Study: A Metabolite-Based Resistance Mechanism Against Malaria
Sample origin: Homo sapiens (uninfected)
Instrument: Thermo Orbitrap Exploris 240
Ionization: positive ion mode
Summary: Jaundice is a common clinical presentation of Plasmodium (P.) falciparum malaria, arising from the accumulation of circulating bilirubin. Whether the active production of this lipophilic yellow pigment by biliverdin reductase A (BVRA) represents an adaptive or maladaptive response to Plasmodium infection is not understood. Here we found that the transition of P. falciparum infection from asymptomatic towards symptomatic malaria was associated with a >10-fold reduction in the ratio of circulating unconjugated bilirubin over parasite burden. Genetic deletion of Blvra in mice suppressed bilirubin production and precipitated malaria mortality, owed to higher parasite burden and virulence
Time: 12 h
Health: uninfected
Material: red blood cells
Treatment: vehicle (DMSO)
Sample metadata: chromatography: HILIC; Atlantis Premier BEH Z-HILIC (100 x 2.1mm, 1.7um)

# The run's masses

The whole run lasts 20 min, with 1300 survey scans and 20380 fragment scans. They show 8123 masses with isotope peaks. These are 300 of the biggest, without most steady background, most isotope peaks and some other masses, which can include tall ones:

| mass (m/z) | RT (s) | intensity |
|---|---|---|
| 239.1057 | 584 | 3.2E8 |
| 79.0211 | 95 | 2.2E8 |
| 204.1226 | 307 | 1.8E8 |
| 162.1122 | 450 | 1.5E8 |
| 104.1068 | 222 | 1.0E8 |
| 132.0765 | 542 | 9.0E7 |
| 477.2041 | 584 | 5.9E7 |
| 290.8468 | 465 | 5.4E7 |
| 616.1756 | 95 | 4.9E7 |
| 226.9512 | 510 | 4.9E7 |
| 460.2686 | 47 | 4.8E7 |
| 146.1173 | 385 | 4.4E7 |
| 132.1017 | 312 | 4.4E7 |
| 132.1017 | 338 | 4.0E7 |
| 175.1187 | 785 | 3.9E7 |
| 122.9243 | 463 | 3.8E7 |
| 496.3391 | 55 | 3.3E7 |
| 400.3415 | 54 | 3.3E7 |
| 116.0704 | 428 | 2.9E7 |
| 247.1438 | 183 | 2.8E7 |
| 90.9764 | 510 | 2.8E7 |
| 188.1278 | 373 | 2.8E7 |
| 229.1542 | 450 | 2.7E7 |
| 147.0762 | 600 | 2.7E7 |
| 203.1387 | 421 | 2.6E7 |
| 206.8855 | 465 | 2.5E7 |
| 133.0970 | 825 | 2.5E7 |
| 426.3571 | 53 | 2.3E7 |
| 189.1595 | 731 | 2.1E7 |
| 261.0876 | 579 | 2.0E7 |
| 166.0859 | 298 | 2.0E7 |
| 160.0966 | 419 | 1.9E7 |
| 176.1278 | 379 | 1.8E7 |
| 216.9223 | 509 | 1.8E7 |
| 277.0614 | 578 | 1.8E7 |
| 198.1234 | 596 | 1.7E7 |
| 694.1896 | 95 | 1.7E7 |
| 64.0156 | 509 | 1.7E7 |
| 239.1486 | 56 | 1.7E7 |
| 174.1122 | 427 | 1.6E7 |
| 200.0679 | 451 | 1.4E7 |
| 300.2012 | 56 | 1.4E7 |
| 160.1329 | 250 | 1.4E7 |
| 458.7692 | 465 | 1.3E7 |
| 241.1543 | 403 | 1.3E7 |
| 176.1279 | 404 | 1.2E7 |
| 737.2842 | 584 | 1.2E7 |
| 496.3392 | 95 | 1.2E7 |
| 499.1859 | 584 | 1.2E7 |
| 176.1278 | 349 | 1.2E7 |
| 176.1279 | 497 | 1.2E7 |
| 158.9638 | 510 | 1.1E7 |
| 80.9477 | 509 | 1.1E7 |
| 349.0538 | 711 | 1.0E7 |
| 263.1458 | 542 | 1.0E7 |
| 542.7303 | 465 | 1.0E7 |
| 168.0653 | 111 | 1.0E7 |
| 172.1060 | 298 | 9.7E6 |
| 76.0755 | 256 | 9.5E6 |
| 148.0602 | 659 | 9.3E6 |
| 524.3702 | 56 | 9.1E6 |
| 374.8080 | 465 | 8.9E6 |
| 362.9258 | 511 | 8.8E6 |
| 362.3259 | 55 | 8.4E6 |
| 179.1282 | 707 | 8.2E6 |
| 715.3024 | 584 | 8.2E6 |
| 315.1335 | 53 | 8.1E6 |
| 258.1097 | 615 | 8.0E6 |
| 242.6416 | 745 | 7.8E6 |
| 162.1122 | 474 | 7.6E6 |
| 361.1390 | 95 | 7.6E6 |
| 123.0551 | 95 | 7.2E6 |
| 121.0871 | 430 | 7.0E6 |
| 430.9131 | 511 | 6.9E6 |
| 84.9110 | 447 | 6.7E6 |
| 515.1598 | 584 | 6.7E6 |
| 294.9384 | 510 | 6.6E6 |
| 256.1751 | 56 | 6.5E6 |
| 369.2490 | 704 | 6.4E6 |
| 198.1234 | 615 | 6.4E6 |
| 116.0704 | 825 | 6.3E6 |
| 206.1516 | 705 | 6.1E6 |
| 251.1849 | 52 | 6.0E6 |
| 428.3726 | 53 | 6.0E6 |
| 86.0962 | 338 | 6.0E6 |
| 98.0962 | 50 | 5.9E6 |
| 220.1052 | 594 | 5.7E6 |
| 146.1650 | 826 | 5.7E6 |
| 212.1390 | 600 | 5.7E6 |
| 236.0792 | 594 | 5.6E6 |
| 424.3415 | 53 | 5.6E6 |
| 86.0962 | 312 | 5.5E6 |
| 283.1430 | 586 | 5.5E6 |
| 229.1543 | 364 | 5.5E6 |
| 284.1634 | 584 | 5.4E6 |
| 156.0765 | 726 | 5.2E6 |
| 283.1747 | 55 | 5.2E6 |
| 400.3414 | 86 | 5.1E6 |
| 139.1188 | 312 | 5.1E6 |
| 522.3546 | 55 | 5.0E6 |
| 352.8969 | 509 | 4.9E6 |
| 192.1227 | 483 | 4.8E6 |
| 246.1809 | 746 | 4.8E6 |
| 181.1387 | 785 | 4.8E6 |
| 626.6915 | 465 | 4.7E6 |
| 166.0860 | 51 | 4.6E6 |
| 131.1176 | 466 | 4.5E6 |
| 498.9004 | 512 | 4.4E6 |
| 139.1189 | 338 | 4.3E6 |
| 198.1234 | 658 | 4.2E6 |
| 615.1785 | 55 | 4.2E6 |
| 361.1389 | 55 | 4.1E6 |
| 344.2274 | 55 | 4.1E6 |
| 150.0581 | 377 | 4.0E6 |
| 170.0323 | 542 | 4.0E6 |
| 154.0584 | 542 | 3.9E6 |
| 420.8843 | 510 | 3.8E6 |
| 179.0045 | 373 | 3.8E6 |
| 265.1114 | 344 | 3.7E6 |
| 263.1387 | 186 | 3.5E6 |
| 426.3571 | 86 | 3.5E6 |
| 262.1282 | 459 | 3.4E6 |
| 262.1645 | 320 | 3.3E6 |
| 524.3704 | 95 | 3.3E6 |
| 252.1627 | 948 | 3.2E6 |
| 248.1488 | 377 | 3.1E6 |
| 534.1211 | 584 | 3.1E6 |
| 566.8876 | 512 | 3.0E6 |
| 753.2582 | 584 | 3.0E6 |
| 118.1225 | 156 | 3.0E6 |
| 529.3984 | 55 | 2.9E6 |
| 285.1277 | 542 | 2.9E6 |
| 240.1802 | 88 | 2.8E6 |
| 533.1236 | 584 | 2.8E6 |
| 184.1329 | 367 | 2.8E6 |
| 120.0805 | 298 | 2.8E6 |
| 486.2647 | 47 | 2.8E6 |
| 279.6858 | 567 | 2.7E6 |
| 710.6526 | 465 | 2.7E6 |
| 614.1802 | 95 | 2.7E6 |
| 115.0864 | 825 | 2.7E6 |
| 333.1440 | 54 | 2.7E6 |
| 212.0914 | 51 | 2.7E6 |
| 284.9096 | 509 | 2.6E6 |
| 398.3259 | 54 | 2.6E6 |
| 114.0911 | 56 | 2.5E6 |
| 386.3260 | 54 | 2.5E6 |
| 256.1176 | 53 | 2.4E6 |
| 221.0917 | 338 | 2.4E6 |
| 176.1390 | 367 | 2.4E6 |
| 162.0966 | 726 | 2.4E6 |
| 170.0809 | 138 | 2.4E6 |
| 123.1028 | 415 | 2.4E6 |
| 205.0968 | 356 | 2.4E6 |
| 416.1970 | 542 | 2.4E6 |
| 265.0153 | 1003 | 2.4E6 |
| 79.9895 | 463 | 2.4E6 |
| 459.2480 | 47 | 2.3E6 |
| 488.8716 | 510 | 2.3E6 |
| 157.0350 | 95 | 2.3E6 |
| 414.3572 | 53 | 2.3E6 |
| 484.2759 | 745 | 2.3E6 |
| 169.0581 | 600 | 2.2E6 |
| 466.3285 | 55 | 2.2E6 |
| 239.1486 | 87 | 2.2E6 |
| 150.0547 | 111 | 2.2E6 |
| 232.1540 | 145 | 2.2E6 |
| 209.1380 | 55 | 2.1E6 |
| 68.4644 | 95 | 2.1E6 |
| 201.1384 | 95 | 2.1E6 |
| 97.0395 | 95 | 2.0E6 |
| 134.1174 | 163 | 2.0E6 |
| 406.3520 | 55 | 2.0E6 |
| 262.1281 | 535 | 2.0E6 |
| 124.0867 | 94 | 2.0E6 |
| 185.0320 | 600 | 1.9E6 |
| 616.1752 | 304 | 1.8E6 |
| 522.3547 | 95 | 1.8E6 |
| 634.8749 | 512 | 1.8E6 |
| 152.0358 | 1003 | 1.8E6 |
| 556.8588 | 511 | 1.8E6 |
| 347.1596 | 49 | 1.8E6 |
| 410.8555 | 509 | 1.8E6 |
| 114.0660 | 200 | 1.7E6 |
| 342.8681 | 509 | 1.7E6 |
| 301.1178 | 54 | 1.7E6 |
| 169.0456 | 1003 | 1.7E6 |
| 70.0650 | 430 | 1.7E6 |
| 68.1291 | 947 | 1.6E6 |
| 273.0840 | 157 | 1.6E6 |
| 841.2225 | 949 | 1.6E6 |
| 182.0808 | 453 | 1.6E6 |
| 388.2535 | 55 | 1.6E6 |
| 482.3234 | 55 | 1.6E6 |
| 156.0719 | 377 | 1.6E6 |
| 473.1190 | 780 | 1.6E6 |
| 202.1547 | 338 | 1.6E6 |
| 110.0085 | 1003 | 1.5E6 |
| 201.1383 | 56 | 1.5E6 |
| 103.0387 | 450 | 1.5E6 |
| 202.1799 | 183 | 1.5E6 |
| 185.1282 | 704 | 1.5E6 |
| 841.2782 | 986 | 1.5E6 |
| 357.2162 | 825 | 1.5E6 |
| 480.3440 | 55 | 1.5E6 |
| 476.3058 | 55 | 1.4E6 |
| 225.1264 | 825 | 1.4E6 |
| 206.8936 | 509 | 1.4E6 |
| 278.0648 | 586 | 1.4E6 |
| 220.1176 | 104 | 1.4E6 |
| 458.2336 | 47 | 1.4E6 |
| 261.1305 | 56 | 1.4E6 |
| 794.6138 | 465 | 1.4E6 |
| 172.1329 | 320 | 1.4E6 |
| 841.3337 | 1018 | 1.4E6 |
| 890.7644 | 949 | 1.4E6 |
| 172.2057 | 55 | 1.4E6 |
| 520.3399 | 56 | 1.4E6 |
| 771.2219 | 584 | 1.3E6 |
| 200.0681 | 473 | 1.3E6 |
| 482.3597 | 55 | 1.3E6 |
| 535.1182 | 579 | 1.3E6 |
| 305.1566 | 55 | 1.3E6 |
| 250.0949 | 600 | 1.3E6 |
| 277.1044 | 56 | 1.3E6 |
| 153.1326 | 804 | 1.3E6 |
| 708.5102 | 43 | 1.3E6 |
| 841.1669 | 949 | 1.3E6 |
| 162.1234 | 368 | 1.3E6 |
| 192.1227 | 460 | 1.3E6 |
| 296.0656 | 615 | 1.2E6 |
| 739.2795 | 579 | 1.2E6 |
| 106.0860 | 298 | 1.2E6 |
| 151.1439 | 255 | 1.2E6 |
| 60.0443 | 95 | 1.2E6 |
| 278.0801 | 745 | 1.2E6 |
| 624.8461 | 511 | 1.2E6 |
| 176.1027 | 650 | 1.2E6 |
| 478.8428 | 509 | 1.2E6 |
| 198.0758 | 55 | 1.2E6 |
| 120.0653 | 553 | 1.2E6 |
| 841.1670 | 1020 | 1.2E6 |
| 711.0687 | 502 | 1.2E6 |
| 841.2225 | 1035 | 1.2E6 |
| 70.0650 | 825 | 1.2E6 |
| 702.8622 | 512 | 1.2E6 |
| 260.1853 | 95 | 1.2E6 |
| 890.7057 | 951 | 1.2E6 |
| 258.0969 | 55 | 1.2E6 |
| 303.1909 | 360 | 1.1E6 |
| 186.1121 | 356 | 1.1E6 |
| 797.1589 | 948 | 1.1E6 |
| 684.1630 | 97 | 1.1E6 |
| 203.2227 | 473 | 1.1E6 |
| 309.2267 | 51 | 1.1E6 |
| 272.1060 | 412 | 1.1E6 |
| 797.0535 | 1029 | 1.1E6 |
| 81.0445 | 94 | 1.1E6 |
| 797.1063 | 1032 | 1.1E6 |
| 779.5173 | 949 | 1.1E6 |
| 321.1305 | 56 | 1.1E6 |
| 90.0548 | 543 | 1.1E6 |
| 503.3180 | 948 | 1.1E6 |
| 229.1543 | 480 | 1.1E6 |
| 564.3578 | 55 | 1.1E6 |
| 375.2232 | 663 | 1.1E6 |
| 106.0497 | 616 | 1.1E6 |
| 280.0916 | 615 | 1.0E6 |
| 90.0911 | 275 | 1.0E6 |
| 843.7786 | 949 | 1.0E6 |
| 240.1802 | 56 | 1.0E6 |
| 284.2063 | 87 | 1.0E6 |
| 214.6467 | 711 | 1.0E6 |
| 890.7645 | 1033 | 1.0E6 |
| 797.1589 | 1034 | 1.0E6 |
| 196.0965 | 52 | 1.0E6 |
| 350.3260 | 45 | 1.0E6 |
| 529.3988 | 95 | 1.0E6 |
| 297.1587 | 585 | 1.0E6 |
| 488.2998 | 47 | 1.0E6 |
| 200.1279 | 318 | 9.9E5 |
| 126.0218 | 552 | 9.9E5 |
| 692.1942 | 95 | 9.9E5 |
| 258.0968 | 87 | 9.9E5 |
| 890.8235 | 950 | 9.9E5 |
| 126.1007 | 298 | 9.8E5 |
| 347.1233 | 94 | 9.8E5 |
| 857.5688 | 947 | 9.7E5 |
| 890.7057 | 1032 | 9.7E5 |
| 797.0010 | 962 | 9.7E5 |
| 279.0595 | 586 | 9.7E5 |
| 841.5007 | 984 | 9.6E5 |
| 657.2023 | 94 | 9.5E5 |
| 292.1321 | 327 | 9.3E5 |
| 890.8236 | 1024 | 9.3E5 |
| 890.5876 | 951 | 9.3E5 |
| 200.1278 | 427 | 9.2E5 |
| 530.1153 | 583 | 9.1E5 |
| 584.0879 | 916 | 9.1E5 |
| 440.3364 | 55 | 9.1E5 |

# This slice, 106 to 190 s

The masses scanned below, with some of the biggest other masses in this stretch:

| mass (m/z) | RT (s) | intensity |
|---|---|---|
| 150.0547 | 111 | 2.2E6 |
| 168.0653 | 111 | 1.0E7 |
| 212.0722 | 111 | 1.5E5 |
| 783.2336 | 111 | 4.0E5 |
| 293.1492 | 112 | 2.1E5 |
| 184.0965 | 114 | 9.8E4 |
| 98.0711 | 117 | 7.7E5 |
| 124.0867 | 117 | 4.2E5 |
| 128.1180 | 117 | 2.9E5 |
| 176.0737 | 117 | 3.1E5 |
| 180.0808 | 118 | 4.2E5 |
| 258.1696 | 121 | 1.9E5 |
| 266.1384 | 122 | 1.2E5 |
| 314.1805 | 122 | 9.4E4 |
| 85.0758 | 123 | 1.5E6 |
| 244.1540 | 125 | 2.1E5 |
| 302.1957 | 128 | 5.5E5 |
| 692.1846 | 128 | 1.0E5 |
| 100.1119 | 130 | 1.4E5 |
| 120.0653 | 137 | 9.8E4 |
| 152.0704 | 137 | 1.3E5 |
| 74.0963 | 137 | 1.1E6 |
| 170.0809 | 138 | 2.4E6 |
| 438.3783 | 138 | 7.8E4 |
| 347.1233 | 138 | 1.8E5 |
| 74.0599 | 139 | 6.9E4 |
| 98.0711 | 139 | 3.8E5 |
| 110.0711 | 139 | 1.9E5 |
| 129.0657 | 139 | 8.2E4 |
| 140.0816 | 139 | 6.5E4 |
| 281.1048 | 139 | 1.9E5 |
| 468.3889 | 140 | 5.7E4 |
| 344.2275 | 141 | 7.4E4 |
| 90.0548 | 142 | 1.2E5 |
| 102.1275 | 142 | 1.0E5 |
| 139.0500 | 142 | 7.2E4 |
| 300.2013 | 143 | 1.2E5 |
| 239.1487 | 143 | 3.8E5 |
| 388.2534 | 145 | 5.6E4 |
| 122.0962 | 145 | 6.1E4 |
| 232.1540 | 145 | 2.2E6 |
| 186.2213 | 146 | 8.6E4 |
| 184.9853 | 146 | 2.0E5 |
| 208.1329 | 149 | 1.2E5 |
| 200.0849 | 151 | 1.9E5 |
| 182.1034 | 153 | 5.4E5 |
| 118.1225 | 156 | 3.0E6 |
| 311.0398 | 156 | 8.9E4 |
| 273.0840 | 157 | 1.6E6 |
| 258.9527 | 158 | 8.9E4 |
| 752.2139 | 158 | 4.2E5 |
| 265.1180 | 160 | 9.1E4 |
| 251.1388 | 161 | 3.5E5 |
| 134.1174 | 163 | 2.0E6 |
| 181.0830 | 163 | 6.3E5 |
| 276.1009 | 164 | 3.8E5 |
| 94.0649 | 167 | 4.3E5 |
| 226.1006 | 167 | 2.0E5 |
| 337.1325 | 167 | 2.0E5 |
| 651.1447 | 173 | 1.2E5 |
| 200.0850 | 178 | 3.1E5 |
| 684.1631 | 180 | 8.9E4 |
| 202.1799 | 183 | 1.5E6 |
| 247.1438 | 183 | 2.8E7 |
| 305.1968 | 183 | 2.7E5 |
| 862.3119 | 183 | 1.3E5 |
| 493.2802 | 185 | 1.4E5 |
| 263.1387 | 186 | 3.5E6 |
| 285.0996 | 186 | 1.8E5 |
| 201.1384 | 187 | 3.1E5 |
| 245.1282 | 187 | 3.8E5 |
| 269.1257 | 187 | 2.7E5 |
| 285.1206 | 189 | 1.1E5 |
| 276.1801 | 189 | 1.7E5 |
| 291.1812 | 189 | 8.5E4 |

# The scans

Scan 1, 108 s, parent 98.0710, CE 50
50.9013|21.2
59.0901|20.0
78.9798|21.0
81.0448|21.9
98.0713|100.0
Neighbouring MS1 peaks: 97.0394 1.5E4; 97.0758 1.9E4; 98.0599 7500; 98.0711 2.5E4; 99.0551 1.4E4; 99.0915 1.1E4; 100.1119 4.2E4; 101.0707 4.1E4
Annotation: Ion C4H8N3+, likely [M+H]+ of C4H7N3; structure open.

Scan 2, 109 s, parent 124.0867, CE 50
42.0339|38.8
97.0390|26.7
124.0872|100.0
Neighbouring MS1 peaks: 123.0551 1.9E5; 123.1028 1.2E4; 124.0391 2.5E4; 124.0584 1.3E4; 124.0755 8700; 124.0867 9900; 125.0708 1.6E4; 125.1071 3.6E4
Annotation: Ion formula C6H10N3+; adduct and structure open. A better scan would help confirm this. The spectrum may be mixed.
Peak assignments: 42.0339 C2H4N+ (loss of C4H6N2) | 124.0872 C6H10N3+ (precursor)
Chance of each structure for C6H9N3 [M+H]+: benzene-1,3,5-triamine, Nc1cc(N)cc(N)c1 22% | other 78%

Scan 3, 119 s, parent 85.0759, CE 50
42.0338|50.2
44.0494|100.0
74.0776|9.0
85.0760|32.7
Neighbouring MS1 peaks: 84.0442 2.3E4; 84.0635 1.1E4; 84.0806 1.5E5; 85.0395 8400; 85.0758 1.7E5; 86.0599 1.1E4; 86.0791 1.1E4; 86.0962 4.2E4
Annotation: Ion formula C4H9N2+; adduct and structure open.
Peak assignments: 42.0338 C2H4N+ (loss of C2H5N) | 44.0494 C2H6N+ (loss of C2H3N) | 85.0760 C4H9N2+ (precursor)

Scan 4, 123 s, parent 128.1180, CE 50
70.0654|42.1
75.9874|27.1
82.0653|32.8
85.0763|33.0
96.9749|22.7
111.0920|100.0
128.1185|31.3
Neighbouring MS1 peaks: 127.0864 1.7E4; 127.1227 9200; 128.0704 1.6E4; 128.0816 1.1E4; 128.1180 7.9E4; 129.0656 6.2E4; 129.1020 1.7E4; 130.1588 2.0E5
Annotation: Ion C6H14N3+, likely [M+H]+ of C6H13N3; structure open.
Peak assignments: 70.0654 C4H8N+ (loss of C2H6N2) | 82.0653 C5H8N+ (loss of CH6N2) | 85.0763 C4H9N2+ (loss of C2H5N) | 111.0920 C6H11N2+ (loss of NH3) | 128.1185 C6H14N3+ (precursor)
Chance of each structure for C6H13N3 [M+H]+: 2-(2-methyl-4,5-dihydroimidazol-1-yl)ethanamine, CC1=NCCN1CCN 11% | (2-methyl-1,4,5,6-tetrahydropyrimidin-6-yl)methanamine, CC1=NCCC(CN)N1 6% | 2,6-dimethyl-1,4,5,6-tetrahydropyrimidin-4-amine, CC1=NC(N)CC(C)N1 4% | other 79%

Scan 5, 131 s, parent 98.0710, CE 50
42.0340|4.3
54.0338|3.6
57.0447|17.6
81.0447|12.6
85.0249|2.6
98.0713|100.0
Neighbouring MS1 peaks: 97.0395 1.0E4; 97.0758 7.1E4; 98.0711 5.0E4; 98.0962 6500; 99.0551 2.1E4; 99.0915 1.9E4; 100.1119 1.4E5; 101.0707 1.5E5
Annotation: Ion formula C4H8N3+; adduct and structure open.
Peak assignments: 42.0340 C2H4N+ (loss of C2H4N2) | 54.0338 C3H4N+ (loss of CH4N2) | 57.0447 C2H5N2+ (loss of C2H3N) | 81.0447 C4H5N2+ (loss of NH3) | 98.0713 C4H8N3+ (precursor)

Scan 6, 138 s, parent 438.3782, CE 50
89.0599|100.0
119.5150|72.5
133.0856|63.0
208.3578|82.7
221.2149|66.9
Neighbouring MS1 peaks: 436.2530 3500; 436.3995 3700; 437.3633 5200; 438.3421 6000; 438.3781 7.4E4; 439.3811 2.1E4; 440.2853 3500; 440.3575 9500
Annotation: Tentative composition C23H52NO6+. A better scan would help confirm this.

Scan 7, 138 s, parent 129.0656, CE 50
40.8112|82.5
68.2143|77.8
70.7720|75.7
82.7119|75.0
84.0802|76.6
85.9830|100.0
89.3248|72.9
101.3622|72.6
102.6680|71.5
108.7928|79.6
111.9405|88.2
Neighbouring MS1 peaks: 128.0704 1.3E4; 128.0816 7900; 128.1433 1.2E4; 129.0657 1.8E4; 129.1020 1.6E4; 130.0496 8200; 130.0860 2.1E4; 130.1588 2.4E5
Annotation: Tentative composition C5H9N2O2+. Some main peaks are unassigned, so the spectrum may be mixed.

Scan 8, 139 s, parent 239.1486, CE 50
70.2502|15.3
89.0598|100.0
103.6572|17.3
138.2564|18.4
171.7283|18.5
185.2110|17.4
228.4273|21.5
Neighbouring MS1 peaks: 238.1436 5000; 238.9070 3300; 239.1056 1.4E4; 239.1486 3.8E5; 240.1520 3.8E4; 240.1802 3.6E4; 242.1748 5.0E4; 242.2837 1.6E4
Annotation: Ion formula C10H23O6+; adduct and structure open. A better scan would help confirm this. Some main peaks are unassigned, so the spectrum may be mixed.

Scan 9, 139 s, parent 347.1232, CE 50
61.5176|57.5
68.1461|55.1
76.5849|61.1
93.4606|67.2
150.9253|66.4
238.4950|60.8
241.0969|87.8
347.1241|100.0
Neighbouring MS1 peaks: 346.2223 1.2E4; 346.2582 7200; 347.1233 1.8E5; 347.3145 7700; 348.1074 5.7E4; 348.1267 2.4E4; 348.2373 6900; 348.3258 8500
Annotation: Tentative composition C17H19N2O6+. A better scan would help confirm this. Some main peaks are unassigned, so the spectrum may be mixed.

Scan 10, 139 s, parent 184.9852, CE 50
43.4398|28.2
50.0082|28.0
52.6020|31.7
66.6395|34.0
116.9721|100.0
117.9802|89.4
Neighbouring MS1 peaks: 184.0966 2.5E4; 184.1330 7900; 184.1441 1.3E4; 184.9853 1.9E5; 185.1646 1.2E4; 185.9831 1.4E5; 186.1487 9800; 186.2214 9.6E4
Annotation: Likely inorganic or metal-containing ion. A better scan would help confirm this.

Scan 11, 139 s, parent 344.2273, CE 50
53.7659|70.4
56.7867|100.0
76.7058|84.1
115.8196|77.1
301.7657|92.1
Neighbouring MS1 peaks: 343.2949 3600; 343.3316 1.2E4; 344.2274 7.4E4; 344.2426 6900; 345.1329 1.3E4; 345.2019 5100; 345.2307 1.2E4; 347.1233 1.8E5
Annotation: Tentative composition C14H34NO8+. A better scan would help confirm this. Some main peaks are unassigned, so the spectrum may be mixed.

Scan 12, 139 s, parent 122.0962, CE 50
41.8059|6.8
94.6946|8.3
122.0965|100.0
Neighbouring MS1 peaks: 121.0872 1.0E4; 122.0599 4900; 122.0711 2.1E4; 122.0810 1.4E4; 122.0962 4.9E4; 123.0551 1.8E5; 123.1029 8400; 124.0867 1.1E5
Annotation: Ion formula C8H12N+; adduct and structure open. A better scan would help confirm this.

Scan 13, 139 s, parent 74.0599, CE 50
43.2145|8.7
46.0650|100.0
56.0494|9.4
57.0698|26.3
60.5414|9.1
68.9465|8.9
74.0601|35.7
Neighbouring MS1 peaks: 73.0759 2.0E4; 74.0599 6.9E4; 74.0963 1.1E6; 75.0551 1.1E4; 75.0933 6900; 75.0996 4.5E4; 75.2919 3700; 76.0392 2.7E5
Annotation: Ion C3H8NO+, likely [M+H]+ of C3H7NO; structure open. The spectrum may be mixed.
Peak assignments: 46.0650 C2H8N+ (loss of CO) | 56.0494 C3H6N+ (loss of H2O) | 74.0601 C3H8NO+ (precursor)
Chance of each structure for C3H7NO [M+H]+: Dimethylformamide, CN(C)C=O 49% | N-Methylacetamide, CNC(C)=O 11% | other 40%

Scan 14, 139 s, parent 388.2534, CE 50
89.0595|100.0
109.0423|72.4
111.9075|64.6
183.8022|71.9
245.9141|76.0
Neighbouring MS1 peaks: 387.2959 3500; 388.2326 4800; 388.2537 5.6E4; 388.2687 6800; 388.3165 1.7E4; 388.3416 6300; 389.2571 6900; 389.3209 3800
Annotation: Likely Octaethylene glycol, OCCOCCOCCOCCOCCOCCOCCOCCO (C16H34O9, [M+NH4]+). Some main peaks are unassigned, so the spectrum may be mixed.

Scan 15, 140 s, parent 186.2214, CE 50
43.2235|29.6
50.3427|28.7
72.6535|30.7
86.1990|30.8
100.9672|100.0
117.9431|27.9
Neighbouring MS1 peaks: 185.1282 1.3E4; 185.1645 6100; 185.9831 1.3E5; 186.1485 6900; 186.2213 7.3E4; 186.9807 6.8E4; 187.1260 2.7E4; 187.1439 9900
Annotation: Ion formula C12H28N+; adduct and structure open. A better scan would help confirm this. Some main peaks are unassigned, so the spectrum may be mixed. The spectrum may be mixed.

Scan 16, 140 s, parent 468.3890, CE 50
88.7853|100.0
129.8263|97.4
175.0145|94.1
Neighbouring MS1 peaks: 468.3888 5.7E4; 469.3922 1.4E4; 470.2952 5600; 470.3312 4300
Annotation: Tentative composition C24H54NO7+. A better scan would help confirm this. Some main peaks are unassigned, so the spectrum may be mixed.

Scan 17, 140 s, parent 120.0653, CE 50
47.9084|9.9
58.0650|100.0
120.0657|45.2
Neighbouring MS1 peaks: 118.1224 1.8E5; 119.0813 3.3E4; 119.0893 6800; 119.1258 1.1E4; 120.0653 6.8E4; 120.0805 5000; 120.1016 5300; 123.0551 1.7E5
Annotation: Ion C4H10NO3+, likely [M+H]+ of C4H9NO3; structure open.
Peak assignments: 58.0650 C3H8N+ (loss of CH2O3) | 120.0657 C4H10NO3+ (precursor)

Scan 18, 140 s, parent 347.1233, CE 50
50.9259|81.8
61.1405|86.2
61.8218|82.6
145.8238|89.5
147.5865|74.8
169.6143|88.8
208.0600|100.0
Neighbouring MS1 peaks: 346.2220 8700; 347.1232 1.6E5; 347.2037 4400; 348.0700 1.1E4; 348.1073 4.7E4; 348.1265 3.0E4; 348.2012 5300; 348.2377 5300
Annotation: Tentative composition C17H19N2O6+. Some main peaks are unassigned, so the spectrum may be mixed.

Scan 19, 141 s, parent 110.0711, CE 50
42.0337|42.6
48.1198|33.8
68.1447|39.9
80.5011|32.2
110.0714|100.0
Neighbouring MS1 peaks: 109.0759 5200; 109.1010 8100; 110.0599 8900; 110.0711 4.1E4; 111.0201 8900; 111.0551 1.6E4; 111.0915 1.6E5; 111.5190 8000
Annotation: Ion formula C5H8N3+; adduct and structure open. A better scan would help confirm this.

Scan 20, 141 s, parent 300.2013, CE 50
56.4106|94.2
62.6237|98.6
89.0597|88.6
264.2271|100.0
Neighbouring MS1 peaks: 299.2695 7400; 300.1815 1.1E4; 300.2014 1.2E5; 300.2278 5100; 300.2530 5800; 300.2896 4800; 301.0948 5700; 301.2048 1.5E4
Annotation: Tentative composition C12H30NO7+. This ion alone may not settle the call. Some main peaks are unassigned, so the spectrum may be mixed.

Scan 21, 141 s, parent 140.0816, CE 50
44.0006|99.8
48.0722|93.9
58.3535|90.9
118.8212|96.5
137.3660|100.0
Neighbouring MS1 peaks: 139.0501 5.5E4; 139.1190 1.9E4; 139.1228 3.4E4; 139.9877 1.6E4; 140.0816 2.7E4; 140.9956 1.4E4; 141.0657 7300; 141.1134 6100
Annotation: Tentative composition C6H10N3O+. A better scan would help confirm this. Some main peaks are unassigned, so the spectrum may be mixed.

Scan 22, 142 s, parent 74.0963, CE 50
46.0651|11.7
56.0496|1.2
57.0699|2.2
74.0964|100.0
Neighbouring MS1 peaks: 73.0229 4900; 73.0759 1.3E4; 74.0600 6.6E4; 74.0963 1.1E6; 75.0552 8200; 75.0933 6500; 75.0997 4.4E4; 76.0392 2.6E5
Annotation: Ion formula C4H12N+; adduct and structure open. Class: Organonitrogen compounds. Possibly formed in the source.
Peak assignments: 46.0651 C2H8N+ (loss of C2H4) | 57.0699 C4H9+ (loss of NH3) | 74.0964 C4H12N+ (precursor)

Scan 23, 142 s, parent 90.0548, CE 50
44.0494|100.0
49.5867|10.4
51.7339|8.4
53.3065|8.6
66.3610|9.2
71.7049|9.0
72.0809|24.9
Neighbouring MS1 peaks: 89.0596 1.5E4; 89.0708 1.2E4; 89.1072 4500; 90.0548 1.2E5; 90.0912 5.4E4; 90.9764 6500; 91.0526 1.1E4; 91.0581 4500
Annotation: [M+H]+ of C3H7NO2; best candidate, uncertain: Alanine, CC(N)C(=O)O. Class: Carboxylic acids and derivatives.
Peak assignments: 44.0494 C2H6N+ (loss of CH2O2)
Chance of each structure for C3H7NO2 [M+H]+: Alanine, CC(N)C(=O)O 51% | Sarcosine, CNCC(=O)O 13% | other 36%

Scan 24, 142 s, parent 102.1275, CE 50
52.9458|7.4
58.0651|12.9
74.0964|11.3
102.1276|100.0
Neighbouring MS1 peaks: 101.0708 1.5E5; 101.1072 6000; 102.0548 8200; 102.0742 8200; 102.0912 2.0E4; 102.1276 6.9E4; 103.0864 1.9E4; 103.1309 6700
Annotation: Ion C6H16N+, likely [M+H]+ of C6H15N; structure open. Class: Organonitrogen compounds.
Peak assignments: 58.0651 C3H8N+ (loss of C3H8) | 74.0964 C4H12N+ (loss of C2H4) | 102.1276 C6H16N+ (precursor)
Chance of each structure for C6H15N [M+H]+: Triethylamine, CCN(CC)CC 41% | hexylamine, CCCCCCN 25% | 1,3-Dimethylbutylamine, CC(C)CC(C)N 5% | other 29%

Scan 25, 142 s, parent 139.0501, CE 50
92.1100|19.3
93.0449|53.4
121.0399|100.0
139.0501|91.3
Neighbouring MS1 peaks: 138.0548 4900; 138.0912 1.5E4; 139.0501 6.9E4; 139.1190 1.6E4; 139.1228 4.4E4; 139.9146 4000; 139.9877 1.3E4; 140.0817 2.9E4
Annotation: Ion C6H7N2O2+, likely [M+H]+ of C6H6N2O2; structure open.
Peak assignments: 93.0449 C5H5N2+ (loss of CH2O2) | 121.0399 C6H5N2O+ (loss of H2O) | 139.0501 C6H7N2O2+ (precursor)
Chance of each structure for C6H6N2O2 [M+H]+: Nicoxamat, O=C(NO)c1cccnc1 35% | Urocanic acid, O=C(O)C=Cc1cnc[nH]1 14% | 2-aminonicotinic acid, Nc1ncccc1C(=O)O 12% | other 39%

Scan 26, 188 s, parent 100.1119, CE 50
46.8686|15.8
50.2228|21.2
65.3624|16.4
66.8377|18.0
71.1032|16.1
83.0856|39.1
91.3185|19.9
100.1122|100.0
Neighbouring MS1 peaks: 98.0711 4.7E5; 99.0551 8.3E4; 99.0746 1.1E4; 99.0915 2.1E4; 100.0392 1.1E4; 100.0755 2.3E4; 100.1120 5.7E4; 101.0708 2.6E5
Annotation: Ion formula C6H14N+; adduct and structure open. A better scan would help confirm this.

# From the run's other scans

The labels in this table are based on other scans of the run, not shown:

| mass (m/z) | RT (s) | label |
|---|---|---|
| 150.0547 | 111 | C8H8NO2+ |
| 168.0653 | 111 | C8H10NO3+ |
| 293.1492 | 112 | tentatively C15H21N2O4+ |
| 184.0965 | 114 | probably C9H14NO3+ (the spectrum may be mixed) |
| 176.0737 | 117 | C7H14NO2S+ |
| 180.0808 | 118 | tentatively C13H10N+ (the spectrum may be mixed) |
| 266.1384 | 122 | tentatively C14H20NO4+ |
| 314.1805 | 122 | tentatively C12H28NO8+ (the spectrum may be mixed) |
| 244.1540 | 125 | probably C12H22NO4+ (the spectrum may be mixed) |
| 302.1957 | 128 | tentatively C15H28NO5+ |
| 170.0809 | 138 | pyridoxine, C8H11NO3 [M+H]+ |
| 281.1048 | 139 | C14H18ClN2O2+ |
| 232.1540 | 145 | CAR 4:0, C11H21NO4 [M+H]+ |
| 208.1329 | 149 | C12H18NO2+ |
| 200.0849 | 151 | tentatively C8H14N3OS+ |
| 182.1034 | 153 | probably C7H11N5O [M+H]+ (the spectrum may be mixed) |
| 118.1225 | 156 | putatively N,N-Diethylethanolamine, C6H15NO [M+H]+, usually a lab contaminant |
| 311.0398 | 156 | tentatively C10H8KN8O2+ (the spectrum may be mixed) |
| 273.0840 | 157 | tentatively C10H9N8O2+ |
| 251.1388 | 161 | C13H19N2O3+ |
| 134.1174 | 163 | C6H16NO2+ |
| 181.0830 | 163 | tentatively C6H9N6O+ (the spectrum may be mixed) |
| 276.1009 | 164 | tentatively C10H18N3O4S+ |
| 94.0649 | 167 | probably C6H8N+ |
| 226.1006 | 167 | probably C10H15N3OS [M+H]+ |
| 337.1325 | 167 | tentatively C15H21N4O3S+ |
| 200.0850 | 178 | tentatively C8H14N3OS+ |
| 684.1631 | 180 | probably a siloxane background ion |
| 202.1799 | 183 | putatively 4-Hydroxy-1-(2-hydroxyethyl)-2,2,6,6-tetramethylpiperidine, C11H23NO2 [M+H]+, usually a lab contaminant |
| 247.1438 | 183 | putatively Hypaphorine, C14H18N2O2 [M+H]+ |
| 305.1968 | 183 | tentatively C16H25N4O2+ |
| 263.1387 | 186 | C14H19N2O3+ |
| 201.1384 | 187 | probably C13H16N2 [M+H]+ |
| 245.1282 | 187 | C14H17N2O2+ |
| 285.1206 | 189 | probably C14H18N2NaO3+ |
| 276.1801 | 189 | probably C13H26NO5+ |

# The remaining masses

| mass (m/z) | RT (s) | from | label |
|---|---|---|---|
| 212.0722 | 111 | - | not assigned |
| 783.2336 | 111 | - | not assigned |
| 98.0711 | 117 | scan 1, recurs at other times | probably C4H7N3 [M+H]+ (perhaps background, or a peak's tail) |
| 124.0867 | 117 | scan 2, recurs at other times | probably C6H10N3+ (the spectrum may be mixed) (perhaps background, or a peak's tail) |
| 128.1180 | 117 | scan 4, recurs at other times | probably C6H13N3 [M+H]+ (perhaps background, or a peak's tail) |
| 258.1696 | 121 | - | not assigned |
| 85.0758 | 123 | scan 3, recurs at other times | C4H9N2+ (perhaps background, or a peak's tail) |
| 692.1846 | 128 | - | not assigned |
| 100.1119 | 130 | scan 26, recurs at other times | probably C6H14N+ (perhaps background, or a peak's tail) |
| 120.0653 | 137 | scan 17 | probably C4H9NO3 [M+H]+ |
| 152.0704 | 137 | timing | probably [M+H-H2O]+ of the molecule that gives 170.0809 (pyridoxine) |
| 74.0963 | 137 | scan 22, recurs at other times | C4H12N+ (perhaps background, or a peak's tail) |
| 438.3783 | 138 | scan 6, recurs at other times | tentatively C23H52NO6+ (perhaps background, or a peak's tail) |
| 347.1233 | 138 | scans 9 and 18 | tentatively C17H19N2O6+ (the spectrum may be mixed) |
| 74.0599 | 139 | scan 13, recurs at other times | probably C3H7NO [M+H]+ (the spectrum may be mixed) (perhaps background, or a peak's tail) |
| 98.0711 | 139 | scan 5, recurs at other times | C4H8N3+ (perhaps background, or a peak's tail) |
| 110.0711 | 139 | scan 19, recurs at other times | probably C5H8N3+ (perhaps background, or a peak's tail) |
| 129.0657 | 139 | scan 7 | tentatively C5H9N2O2+ (the spectrum may be mixed) |
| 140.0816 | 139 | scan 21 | tentatively C6H10N3O+ (the spectrum may be mixed) |
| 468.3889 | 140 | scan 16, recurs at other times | tentatively C24H54NO7+ (the spectrum may be mixed) (perhaps background, or a peak's tail) |
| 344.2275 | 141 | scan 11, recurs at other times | tentatively C14H34NO8+ (the spectrum may be mixed) (perhaps background, or a peak's tail) |
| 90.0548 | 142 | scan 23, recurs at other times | tentatively Alanine, C3H7NO2 [M+H]+ (perhaps background, or a peak's tail) |
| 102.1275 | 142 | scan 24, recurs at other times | probably C6H15N [M+H]+ (perhaps background, or a peak's tail) |
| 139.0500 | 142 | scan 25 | probably C6H6N2O2 [M+H]+ |
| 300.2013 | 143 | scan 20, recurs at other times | tentatively C12H30NO7+ (the spectrum may be mixed) (perhaps background, or a peak's tail) |
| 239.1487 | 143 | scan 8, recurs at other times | probably C10H23O6+ (the spectrum may be mixed) (perhaps background, or a peak's tail) |
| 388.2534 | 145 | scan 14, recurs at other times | likely Octaethylene glycol, C16H34O9 [M+NH4]+ (the spectrum may be mixed), usually a lab contaminant (perhaps background, or a peak's tail) |
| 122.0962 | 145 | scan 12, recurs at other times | probably C8H12N+ (perhaps background, or a peak's tail) |
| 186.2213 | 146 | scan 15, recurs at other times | probably C12H28N+ (the spectrum may be mixed) (perhaps background, or a peak's tail) |
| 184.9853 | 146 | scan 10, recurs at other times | probably an inorganic or metal-containing ion (perhaps background, or a peak's tail) |
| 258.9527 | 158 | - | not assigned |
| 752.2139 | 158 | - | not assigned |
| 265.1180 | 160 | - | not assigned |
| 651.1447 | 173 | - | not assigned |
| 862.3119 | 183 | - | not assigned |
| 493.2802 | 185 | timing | probably [2M+H]+ of the molecule that gives 247.1438 (putatively Hypaphorine) |
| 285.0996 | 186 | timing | probably [M+K]+ of the molecule that gives 247.1438 (putatively Hypaphorine) |
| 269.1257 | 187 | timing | probably [M+Na]+ of the molecule that gives 247.1438 (putatively Hypaphorine) |
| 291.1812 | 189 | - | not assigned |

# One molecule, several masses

- At 138 s, 2 masses probably come from one molecule, pyridoxine (C8H11NO3): 170.0809 [M+H]+ and 152.0704 [M+H-H2O]+.
- At 183 s, 4 masses probably come from one molecule, putatively Hypaphorine (C14H18N2O2): 247.1438 [M+H]+, 269.1257 [M+Na]+, 285.0996 [M+K]+ and 493.2802 [2M+H]+.